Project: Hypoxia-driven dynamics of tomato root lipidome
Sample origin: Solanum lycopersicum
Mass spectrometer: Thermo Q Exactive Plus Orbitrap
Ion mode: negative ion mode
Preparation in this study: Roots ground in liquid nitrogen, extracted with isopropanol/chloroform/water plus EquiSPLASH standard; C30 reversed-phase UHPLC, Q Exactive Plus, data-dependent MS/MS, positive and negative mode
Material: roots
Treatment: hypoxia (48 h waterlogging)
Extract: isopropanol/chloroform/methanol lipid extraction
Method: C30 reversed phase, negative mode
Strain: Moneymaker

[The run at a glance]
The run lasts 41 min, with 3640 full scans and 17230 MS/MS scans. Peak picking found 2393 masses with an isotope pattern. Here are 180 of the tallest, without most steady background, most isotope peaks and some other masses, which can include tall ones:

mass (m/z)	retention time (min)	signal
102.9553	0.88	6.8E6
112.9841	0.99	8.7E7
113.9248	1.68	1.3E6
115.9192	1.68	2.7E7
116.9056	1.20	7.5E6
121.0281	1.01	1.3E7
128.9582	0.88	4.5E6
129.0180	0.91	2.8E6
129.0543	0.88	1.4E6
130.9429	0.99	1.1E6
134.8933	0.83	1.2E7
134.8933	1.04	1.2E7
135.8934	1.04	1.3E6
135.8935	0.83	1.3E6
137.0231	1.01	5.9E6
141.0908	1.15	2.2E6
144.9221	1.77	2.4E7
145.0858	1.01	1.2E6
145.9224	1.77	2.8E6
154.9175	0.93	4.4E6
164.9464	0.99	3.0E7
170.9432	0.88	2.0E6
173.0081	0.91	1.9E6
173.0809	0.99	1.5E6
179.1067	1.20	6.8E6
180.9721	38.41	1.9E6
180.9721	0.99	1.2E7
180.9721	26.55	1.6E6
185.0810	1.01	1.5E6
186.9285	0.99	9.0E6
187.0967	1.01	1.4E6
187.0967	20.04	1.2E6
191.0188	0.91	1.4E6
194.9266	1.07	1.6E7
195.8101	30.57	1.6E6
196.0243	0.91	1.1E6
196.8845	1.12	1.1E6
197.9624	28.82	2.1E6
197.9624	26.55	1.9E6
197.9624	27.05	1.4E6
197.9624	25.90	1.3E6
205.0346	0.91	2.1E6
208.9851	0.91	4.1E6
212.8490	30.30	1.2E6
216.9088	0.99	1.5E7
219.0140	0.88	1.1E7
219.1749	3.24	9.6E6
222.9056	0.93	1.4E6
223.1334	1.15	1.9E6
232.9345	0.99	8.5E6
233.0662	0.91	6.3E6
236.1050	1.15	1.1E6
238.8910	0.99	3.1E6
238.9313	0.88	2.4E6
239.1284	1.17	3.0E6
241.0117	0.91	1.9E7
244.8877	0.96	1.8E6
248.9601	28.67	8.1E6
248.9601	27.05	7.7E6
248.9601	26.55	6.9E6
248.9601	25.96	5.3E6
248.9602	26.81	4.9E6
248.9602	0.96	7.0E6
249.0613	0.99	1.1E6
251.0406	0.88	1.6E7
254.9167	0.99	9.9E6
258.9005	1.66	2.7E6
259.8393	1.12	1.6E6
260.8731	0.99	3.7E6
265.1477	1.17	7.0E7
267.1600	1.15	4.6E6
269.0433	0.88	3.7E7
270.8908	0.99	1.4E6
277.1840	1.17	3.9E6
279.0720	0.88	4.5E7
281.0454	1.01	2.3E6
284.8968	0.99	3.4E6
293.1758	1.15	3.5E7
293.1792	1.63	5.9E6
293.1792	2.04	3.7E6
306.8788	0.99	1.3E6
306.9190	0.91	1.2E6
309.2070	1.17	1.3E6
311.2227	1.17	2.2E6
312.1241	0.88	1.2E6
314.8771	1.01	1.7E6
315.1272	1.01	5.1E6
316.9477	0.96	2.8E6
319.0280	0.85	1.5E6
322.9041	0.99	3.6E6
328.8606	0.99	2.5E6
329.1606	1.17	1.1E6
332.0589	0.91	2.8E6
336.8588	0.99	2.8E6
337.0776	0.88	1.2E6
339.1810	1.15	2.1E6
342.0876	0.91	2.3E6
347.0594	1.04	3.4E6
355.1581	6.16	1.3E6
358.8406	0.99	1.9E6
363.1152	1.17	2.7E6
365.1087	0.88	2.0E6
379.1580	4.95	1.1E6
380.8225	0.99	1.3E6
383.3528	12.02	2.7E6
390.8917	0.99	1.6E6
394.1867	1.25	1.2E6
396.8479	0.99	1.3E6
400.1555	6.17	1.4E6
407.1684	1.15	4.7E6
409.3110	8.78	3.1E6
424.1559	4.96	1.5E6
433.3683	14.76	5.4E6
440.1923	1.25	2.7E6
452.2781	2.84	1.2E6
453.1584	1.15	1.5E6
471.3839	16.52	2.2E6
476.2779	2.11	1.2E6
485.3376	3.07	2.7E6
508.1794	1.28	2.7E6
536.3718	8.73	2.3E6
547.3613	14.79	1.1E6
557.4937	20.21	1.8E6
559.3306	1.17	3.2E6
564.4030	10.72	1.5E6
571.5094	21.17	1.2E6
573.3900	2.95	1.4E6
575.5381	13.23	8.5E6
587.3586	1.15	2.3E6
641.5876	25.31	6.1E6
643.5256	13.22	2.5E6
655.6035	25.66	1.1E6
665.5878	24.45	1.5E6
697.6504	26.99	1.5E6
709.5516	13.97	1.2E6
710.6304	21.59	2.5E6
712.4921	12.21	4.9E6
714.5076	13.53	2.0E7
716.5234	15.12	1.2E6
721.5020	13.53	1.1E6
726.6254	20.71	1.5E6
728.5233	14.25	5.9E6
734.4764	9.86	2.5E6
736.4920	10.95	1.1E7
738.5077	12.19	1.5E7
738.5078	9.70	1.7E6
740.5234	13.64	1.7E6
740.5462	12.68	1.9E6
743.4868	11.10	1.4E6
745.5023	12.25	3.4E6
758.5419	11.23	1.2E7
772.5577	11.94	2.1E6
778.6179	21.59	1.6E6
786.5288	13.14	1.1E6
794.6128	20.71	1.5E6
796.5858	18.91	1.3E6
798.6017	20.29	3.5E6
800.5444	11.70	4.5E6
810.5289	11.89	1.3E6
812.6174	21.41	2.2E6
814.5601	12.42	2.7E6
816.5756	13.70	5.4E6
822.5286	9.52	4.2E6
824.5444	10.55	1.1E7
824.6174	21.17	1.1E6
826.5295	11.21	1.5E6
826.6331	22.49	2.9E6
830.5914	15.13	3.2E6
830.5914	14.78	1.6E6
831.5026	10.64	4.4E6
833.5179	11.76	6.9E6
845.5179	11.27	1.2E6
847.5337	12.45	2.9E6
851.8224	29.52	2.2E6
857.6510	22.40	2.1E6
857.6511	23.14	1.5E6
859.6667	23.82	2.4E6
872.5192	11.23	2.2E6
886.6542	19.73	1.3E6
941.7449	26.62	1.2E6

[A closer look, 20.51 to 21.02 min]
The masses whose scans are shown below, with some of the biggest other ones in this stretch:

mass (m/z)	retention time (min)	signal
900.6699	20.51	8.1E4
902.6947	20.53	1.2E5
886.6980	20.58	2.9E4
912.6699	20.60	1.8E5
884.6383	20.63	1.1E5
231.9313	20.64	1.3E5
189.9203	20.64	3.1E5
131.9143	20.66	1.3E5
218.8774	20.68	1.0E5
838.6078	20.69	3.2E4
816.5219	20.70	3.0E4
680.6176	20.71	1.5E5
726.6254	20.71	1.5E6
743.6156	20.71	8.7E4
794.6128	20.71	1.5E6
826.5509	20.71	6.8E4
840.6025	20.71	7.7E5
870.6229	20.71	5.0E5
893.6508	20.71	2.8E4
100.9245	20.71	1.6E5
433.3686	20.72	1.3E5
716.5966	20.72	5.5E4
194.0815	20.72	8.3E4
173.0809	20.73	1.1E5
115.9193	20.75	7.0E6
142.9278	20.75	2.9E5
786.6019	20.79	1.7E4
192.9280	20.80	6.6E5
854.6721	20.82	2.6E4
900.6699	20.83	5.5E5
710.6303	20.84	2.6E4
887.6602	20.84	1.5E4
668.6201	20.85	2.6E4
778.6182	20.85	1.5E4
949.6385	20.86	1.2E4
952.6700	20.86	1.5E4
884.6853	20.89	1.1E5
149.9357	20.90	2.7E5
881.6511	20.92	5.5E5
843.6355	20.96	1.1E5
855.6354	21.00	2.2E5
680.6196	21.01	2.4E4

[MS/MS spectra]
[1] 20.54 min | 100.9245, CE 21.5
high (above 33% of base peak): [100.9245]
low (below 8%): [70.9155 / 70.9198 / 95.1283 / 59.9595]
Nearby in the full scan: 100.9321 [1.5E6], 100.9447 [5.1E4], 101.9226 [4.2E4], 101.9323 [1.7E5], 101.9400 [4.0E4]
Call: Likely inorganic or metal-containing ion. Confidence 0.65. The spectrum may be mixed.

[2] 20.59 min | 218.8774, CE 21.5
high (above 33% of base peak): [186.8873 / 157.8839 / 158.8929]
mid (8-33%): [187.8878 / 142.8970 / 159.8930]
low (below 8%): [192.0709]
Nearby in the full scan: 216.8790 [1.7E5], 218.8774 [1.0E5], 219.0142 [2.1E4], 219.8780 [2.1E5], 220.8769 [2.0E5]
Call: Likely inorganic or metal-containing ion. Confidence 0.80.

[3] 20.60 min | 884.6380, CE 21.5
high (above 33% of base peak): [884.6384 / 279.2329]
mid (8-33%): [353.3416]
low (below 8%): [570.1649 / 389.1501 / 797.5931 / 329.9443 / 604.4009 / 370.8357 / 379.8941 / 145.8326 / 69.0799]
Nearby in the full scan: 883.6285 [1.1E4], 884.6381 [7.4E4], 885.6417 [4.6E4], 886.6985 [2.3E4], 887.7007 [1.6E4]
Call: Ion formula probably C49H91NO10P-. Confidence 0.71. Class: Glycerophospholipids.
Assigned peaks:
  279.2329: C18H31O2-
  353.3416: C23H45O2-
  884.6384: precursor

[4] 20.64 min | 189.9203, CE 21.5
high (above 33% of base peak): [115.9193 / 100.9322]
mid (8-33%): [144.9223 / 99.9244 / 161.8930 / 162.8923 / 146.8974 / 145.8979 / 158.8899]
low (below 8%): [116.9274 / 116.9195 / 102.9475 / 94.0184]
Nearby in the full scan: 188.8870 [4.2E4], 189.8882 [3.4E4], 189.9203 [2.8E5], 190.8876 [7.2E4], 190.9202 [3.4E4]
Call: Likely inorganic or metal-containing ion. Confidence 0.80.

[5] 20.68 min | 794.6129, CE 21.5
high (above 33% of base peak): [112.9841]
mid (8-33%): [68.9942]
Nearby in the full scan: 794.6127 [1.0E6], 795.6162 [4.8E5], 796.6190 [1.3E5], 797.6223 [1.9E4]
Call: Ion formula probably C44H85NNaO9-. This ion alone may not settle the call.

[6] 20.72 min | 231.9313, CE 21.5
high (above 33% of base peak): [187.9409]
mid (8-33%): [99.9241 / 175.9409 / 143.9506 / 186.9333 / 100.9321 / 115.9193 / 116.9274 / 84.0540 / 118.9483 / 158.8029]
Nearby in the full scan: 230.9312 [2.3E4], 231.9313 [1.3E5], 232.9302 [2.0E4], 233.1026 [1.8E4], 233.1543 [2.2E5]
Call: Likely inorganic or metal-containing ion. Confidence 0.80.

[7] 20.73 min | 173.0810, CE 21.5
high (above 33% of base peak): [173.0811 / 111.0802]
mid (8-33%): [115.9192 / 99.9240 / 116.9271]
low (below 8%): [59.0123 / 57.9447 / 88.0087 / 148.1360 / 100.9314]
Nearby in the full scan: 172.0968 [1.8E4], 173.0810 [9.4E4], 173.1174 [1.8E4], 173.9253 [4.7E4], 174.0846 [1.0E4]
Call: Likely inorganic or metal-containing ion. This scan alone may not settle the call. Confidence 0.78.

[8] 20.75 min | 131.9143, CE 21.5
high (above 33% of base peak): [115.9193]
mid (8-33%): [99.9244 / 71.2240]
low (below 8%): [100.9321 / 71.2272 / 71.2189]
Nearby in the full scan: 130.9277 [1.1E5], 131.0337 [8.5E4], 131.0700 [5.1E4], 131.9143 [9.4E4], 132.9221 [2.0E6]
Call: Likely inorganic or metal-containing ion. This scan alone may not settle the call. Confidence 0.78.

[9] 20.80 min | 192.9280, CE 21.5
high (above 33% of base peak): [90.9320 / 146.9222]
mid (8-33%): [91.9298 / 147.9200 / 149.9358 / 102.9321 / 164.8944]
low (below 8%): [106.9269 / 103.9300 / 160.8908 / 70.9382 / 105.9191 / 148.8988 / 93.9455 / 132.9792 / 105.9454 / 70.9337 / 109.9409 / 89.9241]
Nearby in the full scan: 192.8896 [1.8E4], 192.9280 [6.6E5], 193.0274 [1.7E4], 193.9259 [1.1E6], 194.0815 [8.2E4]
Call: Likely inorganic or metal-containing ion. Confidence 0.80.

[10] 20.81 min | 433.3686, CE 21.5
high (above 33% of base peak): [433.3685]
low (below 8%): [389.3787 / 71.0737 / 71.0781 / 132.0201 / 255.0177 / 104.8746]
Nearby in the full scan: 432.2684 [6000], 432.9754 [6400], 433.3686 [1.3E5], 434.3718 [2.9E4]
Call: Ion formula probably C28H49O3-.

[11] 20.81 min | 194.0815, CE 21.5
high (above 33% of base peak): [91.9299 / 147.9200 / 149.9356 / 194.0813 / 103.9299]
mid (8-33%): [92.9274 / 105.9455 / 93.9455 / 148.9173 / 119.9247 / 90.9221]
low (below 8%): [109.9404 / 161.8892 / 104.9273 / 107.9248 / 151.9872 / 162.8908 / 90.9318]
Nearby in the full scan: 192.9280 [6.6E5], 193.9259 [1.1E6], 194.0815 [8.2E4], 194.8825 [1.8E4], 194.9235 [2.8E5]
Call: Likely inorganic or metal-containing ion. Confidence 0.80. The spectrum may be mixed.

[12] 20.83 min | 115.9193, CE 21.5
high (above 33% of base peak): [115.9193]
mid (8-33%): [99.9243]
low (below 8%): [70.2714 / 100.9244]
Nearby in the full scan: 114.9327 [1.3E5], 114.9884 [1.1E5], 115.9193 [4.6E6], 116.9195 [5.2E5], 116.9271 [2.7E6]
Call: Likely inorganic or metal-containing ion. This scan alone may not settle the call. Confidence 0.78.

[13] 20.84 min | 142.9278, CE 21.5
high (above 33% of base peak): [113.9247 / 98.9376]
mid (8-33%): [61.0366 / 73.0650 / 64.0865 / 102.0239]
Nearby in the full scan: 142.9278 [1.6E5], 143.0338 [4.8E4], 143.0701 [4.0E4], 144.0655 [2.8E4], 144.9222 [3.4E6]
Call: Likely inorganic or metal-containing ion. This scan alone may not settle the call. Confidence 0.78.

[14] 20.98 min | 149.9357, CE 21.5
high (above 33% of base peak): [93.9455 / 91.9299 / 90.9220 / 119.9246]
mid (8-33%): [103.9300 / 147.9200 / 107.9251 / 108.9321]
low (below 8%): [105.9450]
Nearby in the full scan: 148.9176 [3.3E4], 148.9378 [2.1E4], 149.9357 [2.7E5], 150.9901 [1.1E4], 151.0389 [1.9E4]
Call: Likely inorganic or metal-containing ion. Confidence 0.80.

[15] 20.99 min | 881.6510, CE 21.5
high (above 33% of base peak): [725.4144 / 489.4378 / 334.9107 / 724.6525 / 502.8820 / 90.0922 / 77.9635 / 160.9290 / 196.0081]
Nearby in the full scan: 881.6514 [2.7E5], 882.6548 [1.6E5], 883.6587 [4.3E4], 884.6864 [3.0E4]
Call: Ion formula probably C54H89O9-. This scan alone may not settle the call. Some main peaks are unassigned, so the spectrum may be mixed.

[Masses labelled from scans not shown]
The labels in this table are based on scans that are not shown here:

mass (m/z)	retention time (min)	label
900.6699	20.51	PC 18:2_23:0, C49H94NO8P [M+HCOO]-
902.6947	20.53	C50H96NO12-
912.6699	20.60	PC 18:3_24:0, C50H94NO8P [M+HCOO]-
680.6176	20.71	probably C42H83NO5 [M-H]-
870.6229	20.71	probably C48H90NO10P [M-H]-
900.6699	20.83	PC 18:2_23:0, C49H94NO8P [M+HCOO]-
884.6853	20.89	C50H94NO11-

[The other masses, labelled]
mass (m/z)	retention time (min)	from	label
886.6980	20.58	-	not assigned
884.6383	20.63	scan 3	tentatively C49H91NO10P-
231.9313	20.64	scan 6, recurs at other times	probably an inorganic or metal-containing ion (perhaps background, or a peak's tail)
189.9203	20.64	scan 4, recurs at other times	probably an inorganic or metal-containing ion (perhaps background, or a peak's tail)
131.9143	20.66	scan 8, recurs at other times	probably an inorganic or metal-containing ion (perhaps background, or a peak's tail)
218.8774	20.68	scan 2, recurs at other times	probably an inorganic or metal-containing ion (perhaps background, or a peak's tail)
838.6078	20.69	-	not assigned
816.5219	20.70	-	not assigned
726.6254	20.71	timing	probably [M+HCOO]- of the molecule that gives 680.6176 (C42H83NO5)
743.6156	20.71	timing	probably [M+NO3]- of the molecule that gives 680.6176 (C42H83NO5)
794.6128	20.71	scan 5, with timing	tentatively C44H85NNaO9-, though it may just be [M+CF3COO]- of the molecule that gives 680.6176 (C42H83NO5)
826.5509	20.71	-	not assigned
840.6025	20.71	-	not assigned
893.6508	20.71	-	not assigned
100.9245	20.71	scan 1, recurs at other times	probably an inorganic or metal-containing ion (perhaps background, or a peak's tail)
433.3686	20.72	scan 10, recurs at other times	tentatively C28H49O3- (perhaps background, or a peak's tail)
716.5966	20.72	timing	probably [M+Cl]- of the molecule that gives 680.6176 (C42H83NO5)
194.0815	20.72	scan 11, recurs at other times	probably an inorganic or metal-containing ion (perhaps background, or a peak's tail)
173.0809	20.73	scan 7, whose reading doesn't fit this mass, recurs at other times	not assigned (perhaps background, or a peak's tail)
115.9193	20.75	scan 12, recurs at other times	probably an inorganic or metal-containing ion (perhaps background, or a peak's tail)
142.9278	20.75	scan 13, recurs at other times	probably an inorganic or metal-containing ion (perhaps background, or a peak's tail)
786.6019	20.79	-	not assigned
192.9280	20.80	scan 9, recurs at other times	probably an inorganic or metal-containing ion (perhaps background, or a peak's tail)
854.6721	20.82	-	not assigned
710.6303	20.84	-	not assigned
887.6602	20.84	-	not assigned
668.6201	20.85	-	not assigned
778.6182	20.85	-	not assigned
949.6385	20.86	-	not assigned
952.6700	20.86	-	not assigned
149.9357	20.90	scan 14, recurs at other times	probably an inorganic or metal-containing ion (perhaps background, or a peak's tail)
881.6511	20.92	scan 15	tentatively C54H89O9- (the spectrum may be mixed)
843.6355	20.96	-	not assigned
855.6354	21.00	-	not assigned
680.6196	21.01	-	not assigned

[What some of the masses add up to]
- At 20.71 min, 4 masses probably come from one molecule, C42H83NO5: 680.6176 [M-H]-, 726.6254 [M+HCOO]-, 716.5966 [M+Cl]- and 743.6156 [M+NO3]-.